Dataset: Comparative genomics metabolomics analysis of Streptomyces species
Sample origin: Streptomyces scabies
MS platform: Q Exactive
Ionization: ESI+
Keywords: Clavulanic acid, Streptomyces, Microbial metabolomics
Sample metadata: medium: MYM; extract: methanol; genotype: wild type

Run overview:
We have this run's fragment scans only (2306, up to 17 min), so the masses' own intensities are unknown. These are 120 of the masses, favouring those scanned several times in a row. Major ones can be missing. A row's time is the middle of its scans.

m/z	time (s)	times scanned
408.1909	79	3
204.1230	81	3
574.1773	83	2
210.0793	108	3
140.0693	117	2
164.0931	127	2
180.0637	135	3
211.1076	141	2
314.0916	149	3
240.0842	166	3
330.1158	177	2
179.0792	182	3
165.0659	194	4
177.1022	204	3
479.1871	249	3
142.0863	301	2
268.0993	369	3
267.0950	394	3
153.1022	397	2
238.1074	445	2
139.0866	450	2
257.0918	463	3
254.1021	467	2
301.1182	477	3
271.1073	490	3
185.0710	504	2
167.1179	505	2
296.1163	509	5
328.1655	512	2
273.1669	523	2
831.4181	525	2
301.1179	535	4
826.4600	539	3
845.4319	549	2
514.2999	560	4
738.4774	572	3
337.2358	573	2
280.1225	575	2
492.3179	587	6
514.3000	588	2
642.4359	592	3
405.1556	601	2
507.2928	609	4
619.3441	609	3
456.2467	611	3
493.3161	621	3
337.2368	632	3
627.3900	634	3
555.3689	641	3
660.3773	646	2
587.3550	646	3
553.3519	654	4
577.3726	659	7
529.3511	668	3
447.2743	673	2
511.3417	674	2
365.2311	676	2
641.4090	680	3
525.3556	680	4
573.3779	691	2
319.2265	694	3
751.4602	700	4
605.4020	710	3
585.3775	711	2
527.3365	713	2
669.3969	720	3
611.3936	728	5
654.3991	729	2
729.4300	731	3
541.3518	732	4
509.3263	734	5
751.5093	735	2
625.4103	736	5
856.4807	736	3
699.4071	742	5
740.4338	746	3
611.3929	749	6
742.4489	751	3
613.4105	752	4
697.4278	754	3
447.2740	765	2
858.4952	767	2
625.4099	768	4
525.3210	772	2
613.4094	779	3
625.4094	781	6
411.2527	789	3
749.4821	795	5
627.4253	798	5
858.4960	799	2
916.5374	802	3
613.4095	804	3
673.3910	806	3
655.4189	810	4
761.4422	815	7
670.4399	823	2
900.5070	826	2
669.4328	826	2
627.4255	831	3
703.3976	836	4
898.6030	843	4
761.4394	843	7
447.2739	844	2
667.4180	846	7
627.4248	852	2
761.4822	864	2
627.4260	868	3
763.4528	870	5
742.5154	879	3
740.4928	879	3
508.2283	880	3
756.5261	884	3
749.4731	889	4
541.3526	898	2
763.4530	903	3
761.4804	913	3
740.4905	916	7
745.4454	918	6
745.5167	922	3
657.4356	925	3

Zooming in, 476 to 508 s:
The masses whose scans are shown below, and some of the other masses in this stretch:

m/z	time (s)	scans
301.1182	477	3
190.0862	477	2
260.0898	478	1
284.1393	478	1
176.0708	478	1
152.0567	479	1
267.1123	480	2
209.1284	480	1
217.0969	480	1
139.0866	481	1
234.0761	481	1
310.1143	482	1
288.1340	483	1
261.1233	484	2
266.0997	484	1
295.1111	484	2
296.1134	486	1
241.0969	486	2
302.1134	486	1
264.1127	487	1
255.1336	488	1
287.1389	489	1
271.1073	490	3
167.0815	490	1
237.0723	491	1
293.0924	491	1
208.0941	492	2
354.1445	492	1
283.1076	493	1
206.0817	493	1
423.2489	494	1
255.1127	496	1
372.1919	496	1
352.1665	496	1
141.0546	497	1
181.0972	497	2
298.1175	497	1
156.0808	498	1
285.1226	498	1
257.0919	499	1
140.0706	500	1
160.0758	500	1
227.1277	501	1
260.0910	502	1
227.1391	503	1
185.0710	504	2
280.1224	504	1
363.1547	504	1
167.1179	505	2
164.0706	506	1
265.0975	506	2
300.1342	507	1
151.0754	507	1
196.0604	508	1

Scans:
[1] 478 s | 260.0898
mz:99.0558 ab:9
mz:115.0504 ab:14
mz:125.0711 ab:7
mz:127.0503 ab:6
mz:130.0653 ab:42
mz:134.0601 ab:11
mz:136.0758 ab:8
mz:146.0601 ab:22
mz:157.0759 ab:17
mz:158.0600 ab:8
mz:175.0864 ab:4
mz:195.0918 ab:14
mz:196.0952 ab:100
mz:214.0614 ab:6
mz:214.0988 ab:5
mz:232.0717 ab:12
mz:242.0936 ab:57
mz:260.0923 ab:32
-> Fragments with one fitting formula: 158.0600 C10H8NO+, 157.0759 C10H9N2+, 136.0758 C8H10NO+, 130.0653 C9H8N+, 127.0503 C5H7N2O2+, 125.0711 C6H9N2O+, 115.0504 C4H7N2O2+, 99.0558 C4H7N2O+.

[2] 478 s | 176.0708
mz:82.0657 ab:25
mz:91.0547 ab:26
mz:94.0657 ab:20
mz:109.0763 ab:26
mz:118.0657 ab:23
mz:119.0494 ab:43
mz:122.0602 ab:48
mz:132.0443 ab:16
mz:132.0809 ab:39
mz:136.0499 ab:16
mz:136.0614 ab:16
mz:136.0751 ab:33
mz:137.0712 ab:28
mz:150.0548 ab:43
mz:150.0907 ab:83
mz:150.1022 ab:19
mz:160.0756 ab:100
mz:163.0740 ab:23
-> Ion formula C10H10NO2+; adduct and structure open.

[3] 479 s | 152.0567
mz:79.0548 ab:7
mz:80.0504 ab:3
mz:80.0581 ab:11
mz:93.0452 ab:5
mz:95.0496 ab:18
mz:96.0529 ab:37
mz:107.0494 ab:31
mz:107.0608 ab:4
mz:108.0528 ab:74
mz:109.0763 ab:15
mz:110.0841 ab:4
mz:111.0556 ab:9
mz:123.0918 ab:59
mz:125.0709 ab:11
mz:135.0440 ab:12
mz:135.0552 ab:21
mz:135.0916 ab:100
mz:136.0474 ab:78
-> Fragments with one fitting formula: 135.0552 C7H7N2O+, 111.0556 C5H7N2O+, 107.0494 C7H7O+, 95.0496 C6H7O+, 79.0548 C6H7+.

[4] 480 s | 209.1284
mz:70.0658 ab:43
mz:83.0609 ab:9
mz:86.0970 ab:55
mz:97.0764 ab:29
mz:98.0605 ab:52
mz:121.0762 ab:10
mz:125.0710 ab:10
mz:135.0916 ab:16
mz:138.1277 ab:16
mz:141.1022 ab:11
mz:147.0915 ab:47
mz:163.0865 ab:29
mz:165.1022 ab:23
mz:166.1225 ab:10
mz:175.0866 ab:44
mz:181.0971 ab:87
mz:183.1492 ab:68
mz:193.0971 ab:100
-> Ion formula probably C11H17N2O2+. This scan alone may not settle the call.
Peak assignments: m/z 70.0658 C4H8N+; m/z 83.0609 C4H7N2+; m/z 86.0970 C5H12N+; m/z 97.0764 C5H9N2+; m/z 98.0605 C5H8NO+; m/z 121.0762 C7H9N2+; m/z 125.0710 C6H9N2O+; m/z 135.0916 C8H11N2+; m/z 138.1277 C9H16N+; m/z 141.1022 C7H13N2O+; m/z 147.0915 C9H11N2+; m/z 163.0865 C9H11N2O+; m/z 165.1022 C9H13N2O+; m/z 166.1225 C10H16NO+; m/z 175.0866 C10H11N2O+; m/z 181.0971 C9H13N2O2+; m/z 193.0971 C10H13N2O2+

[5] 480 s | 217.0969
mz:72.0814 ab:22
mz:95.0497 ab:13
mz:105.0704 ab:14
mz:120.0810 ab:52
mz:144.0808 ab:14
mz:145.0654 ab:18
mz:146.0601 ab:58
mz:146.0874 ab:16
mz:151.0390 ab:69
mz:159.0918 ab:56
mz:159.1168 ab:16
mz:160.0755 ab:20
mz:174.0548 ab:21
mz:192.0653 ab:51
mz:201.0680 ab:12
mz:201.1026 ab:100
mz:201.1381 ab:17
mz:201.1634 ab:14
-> Ion formula C12H13N2O2+; adduct and structure open. Another ion of the same compound would help confirm this.
Peak assignments: m/z 95.0497 C6H7O+; m/z 105.0704 C8H9+; m/z 120.0810 C8H10N+; m/z 144.0808 C10H10N+; m/z 145.0654 C10H9O+; m/z 146.0601 C9H8NO+; m/z 159.0918 C10H11N2+; m/z 160.0755 C10H10NO+; m/z 174.0548 C10H8NO2+

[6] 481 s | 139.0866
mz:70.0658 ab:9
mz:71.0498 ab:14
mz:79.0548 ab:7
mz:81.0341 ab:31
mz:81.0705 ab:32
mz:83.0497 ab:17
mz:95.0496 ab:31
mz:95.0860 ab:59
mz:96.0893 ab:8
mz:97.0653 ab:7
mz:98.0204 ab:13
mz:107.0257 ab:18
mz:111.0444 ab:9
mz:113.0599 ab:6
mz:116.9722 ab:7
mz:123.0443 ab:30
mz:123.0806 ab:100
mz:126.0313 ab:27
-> Ion formula C7H11N2O+; adduct and structure open. Much of the strong signal is not assigned to this ion.

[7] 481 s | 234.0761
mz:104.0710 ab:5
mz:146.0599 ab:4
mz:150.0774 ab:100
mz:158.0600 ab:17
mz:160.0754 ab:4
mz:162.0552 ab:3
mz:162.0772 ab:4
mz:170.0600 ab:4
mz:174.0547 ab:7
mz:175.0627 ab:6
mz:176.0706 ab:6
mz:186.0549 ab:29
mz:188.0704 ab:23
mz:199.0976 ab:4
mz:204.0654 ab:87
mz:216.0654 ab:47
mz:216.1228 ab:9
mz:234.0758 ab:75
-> Ion formula C12H12NO4+; adduct and structure open.
Peak assignments: m/z 146.0599 C9H8NO+; m/z 158.0600 C10H8NO+; m/z 174.0547 C10H8NO2+; m/z 176.0706 C10H10NO2+; m/z 186.0549 C11H8NO2+; m/z 188.0704 C11H10NO2+; m/z 204.0654 C11H10NO3+; m/z 216.0654 C12H10NO3+; m/z 234.0758 C12H12NO4+ precursor

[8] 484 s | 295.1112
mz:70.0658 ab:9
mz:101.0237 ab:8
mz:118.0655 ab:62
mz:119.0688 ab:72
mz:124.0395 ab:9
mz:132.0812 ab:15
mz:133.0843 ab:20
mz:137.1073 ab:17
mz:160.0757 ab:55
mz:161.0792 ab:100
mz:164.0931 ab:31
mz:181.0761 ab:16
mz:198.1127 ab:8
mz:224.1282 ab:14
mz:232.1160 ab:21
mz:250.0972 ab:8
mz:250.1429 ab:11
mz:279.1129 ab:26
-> Fragments with one fitting formula: 164.0931 C7H10N5+, 137.1073 C8H13N2+, 132.0812 C9H10N+, 124.0395 C6H6NO2+, 118.0655 C8H8N+, 101.0237 C4H5O3+.

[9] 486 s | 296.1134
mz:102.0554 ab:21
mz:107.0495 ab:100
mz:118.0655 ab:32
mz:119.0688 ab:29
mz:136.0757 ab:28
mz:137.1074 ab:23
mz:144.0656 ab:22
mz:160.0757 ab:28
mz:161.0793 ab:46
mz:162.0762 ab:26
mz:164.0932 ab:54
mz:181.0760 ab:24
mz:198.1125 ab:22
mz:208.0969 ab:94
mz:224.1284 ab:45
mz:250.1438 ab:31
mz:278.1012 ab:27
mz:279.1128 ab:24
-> Fragments with one fitting formula: 164.0932 C7H10N5+, 162.0762 C6H12NO4+, 144.0656 C6H10NO3+, 137.1074 C8H13N2+, 136.0757 C8H10NO+, 118.0655 C8H8N+, 107.0495 C7H7O+, 102.0554 C4H8NO2+.

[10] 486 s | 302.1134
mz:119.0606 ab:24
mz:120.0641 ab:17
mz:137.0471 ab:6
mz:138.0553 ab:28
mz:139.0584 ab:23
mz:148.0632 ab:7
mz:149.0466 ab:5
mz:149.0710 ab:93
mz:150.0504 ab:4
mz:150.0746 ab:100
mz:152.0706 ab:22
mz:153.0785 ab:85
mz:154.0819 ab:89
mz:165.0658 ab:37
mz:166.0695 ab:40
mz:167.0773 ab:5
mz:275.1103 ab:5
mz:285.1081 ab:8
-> Ion formula C15H16N3O4+; adduct and structure open.
Peak assignments: m/z 119.0606 C7H7N2+; m/z 138.0553 C7H8NO2+; m/z 149.0710 C8H9N2O+; m/z 152.0706 C8H10NO2+; m/z 153.0785 C8H11NO2+•; m/z 165.0658 C8H9N2O2+

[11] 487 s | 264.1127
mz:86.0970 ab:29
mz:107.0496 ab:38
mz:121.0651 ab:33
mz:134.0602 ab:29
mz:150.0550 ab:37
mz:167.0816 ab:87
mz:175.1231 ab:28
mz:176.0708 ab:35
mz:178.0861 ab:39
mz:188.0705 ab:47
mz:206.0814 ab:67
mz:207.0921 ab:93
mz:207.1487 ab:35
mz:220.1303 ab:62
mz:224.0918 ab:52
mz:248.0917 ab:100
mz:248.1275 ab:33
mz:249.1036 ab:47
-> Fragments with one fitting formula: 121.0651 C8H9O+, 107.0496 C7H7O+.

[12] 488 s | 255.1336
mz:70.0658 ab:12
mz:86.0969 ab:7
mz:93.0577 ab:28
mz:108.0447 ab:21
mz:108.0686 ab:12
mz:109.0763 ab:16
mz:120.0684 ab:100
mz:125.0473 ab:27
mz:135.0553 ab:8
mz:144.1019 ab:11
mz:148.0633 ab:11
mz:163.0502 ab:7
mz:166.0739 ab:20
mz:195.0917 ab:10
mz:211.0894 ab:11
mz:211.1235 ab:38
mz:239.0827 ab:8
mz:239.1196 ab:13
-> Mass differences fit C6H10O4 to 109.0763. Fragments with one fitting formula: 144.1019 C7H14NO2+, 109.0763 C6H9N2+, 108.0447 C6H6NO+, 86.0969 C5H12N+.

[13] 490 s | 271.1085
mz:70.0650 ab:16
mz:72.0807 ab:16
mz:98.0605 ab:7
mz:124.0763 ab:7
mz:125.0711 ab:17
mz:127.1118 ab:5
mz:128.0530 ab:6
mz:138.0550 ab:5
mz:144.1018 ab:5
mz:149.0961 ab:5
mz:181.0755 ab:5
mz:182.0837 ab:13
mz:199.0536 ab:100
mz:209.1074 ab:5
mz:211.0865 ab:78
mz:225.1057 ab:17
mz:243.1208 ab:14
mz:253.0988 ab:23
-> Mass differences fit H2O to 253.0988. Fragments with one fitting formula: 149.0961 C10H13O+, 125.0711 C6H9N2O+, 124.0763 C7H10NO+, 98.0605 C5H8NO+, 72.0807 C4H10N+, 70.0650 C4H8N+.

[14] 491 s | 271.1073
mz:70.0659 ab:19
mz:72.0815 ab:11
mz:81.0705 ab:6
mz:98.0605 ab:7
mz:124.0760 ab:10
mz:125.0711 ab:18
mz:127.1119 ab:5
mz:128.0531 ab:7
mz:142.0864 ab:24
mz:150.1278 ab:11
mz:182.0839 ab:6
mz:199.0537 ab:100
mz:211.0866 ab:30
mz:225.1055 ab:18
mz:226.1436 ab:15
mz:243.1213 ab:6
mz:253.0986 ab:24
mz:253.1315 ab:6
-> Mass differences fit C2H4O2 to 211.0866. Fragments with one fitting formula: 142.0864 C7H12NO2+, 125.0711 C6H9N2O+, 124.0760 C7H10NO+, 98.0605 C5H8NO+.

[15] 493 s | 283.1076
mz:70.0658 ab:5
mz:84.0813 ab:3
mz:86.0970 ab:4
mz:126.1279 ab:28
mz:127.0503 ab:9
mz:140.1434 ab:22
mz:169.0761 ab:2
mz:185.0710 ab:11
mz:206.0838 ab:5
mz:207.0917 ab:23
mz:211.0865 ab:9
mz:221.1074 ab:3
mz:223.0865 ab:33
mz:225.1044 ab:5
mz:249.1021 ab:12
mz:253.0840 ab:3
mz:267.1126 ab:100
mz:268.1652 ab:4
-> Ion formula C16H15N2O3+; adduct and structure open. This scan alone may not settle the call.

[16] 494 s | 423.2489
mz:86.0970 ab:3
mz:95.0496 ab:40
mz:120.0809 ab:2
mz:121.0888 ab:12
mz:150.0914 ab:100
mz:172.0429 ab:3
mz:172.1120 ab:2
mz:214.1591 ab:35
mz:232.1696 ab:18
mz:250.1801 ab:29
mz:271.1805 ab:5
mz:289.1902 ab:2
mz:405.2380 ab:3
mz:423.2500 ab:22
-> Ion formula probably C22H35N2O6+.
Peak assignments: m/z 95.0496 C6H7O+; m/z 121.0888 C8H11N+•; m/z 150.0914 C9H12NO+; m/z 214.1591 C15H20N+; m/z 232.1696 C15H22NO+; m/z 250.1801 C15H24NO2+; m/z 271.1805 C17H23N2O+; m/z 423.2500 C22H35N2O6+ precursor

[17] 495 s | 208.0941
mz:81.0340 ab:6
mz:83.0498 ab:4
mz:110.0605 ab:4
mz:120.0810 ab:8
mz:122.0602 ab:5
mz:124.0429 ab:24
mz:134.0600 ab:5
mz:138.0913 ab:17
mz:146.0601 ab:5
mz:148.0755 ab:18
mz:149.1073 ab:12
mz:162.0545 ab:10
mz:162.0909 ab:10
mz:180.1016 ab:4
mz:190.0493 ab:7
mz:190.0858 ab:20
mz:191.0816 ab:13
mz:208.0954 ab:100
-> Ion formula probably C9H15NNaO3+. Another ion of the same compound would help confirm this.

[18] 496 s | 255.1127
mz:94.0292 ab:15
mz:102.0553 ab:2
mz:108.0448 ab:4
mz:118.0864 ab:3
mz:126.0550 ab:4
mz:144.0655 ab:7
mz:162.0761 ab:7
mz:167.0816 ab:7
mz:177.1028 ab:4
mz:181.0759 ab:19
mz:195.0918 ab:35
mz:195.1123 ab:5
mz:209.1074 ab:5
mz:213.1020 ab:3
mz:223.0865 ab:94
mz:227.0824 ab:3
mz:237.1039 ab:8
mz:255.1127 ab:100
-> Likely formula C15H14N2O2 ([M+H]+, ion C15H15N2O2+).
Structure candidates for C15H14N2O2 [M+H]+, most likely first: Infractin, COC(=O)CCc1nccc2c1[nH]c1ccccc12 0.18; other 0.82
Peak assignments: m/z 94.0292 C5H4NO+; m/z 108.0448 C6H6NO+; m/z 167.0816 C8H11N2O2+; m/z 181.0759 C12H9N2+; m/z 195.0918 C13H11N2+; m/z 209.1074 C14H13N2+; m/z 223.0865 C14H11N2O+; m/z 255.1127 C15H15N2O2+ precursor

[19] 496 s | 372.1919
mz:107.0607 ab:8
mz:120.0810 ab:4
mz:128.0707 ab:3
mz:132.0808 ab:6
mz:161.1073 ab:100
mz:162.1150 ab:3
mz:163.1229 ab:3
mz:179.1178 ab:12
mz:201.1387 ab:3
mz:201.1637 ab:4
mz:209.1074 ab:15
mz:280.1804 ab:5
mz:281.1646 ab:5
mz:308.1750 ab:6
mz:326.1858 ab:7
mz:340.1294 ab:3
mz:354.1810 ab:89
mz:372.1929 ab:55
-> Likely formula C20H25N3O4 ([M+H]+, ion C20H26N3O4+).
Peak assignments: m/z 107.0607 C6H7N2+; m/z 132.0808 C9H10N+; m/z 161.1073 C10H13N2+; m/z 179.1178 C10H15N2O+; m/z 201.1637 C15H21+; m/z 209.1074 C14H13N2+; m/z 280.1804 C18H22N3+; m/z 281.1646 C18H21N2O+; m/z 326.1858 C19H24N3O2+; m/z 354.1810 C20H24N3O3+; m/z 372.1929 C20H26N3O4+ precursor

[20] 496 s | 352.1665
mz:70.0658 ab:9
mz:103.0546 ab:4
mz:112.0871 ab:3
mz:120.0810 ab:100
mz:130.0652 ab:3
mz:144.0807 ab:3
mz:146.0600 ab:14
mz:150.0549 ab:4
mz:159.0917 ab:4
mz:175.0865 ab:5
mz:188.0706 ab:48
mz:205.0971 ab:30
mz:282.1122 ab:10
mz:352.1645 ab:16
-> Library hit: H-phe-trp-oh; C20H21N3O3; [M+H]+; NC(Cc1ccccc1)C(=O)NC(Cc1c[nH]c2ccccc12)C(=O)O.
Peak assignments: m/z 103.0546 C8H7+; m/z 120.0810 C8H10N+ phenylalanine immonium; m/z 130.0652 C9H8N+ indolylmethyl (quinolinium); m/z 146.0600 C9H8NO+; m/z 159.0917 C10H11N2+ tryptophan immonium; m/z 175.0865 C10H11N2O+; m/z 188.0706 C11H10NO2+ (piece *C(Cc1c[nH]c2ccccc12)C(=O)O); m/z 205.0971 C11H13N2O2+ (piece *NC(Cc1c[nH]c2ccccc12)C(=O)O); m/z 352.1645 C20H22N3O3+ precursor

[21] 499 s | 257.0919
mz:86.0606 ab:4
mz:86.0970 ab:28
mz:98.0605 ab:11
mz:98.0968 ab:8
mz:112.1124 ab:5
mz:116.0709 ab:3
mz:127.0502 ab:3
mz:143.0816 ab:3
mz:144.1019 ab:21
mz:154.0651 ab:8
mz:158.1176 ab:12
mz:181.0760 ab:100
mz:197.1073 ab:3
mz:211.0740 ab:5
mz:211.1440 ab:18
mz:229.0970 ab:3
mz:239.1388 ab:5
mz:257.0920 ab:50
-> Ion formula probably C14H13N2O3+.
Peak assignments: m/z 98.0605 C5H8NO+; m/z 154.0651 C11H8N+; m/z 181.0760 C12H9N2+; m/z 257.0920 C14H13N2O3+ precursor

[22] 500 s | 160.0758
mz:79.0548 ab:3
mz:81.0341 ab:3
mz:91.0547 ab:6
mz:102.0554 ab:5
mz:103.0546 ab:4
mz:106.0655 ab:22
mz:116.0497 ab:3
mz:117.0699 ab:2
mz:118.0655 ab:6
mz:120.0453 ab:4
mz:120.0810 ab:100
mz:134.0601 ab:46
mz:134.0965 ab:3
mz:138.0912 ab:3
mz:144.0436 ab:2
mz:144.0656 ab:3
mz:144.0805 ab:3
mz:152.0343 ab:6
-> Ion formula C10H10NO+; adduct and structure open.
Peak assignments: m/z 91.0547 C7H7+; m/z 106.0655 C7H8N+; m/z 118.0655 C8H8N+; m/z 134.0601 C8H8NO+

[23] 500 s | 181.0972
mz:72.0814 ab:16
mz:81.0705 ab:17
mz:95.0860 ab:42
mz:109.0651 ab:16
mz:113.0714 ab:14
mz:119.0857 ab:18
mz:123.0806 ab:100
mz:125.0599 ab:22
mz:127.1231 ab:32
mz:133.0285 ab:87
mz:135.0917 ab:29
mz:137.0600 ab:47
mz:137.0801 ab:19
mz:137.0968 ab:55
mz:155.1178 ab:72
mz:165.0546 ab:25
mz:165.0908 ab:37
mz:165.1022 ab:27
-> Ion formula probably C9H13N2O2+.

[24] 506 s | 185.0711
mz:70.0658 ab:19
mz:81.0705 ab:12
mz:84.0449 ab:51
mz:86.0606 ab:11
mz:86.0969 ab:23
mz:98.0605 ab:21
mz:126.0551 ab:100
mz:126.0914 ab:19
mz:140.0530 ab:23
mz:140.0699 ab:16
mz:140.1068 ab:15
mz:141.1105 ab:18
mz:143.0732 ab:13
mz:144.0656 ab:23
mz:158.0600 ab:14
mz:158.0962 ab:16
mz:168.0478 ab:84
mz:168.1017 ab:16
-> Mass differences fit HCN to 158.0600. Fragments with one fitting formula: 84.0449 C4H6NO+.

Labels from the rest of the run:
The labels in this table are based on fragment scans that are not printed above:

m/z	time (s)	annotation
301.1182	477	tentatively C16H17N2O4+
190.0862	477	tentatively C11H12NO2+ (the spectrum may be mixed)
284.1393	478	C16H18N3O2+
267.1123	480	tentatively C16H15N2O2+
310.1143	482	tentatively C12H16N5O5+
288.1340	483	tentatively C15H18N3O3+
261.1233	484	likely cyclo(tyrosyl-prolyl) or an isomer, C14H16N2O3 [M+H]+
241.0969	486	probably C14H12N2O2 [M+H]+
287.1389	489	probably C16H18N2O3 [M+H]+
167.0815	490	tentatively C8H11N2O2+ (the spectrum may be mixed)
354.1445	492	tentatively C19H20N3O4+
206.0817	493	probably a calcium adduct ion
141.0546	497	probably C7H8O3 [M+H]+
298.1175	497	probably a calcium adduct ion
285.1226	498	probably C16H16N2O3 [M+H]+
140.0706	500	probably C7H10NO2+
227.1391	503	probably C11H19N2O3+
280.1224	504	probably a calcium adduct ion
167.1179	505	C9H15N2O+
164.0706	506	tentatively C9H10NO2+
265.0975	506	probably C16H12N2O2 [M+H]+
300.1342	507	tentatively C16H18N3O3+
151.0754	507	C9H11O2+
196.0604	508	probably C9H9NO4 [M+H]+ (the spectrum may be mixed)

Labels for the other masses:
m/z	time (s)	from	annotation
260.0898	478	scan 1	not assigned
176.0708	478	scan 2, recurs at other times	probably C10H10NO2+ (perhaps background, or a peak's tail)
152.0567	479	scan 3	not assigned
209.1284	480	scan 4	tentatively C11H17N2O2+
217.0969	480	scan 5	probably C12H13N2O2+
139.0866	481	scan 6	probably C7H11N2O+ (the spectrum may be mixed)
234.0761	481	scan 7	C12H12NO4+
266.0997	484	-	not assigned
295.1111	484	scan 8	not assigned
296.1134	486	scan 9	not assigned
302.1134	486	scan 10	C15H16N3O4+
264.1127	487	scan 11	not assigned
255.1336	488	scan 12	not assigned
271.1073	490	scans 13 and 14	not assigned
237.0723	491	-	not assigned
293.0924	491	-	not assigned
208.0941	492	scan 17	tentatively C9H15NNaO3+
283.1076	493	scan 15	probably C16H15N2O3+
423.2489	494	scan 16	tentatively C22H35N2O6+
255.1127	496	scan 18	probably C15H14N2O2 [M+H]+
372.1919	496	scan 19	probably C20H25N3O4 [M+H]+
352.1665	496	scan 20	putatively H-phe-trp-oh, C20H21N3O3 [M+H]+
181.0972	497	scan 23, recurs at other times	tentatively C9H13N2O2+ (perhaps background, or a peak's tail)
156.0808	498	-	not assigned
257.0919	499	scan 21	tentatively C14H13N2O3+
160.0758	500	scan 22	C10H10NO+
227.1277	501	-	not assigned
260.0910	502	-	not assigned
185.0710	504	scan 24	not assigned
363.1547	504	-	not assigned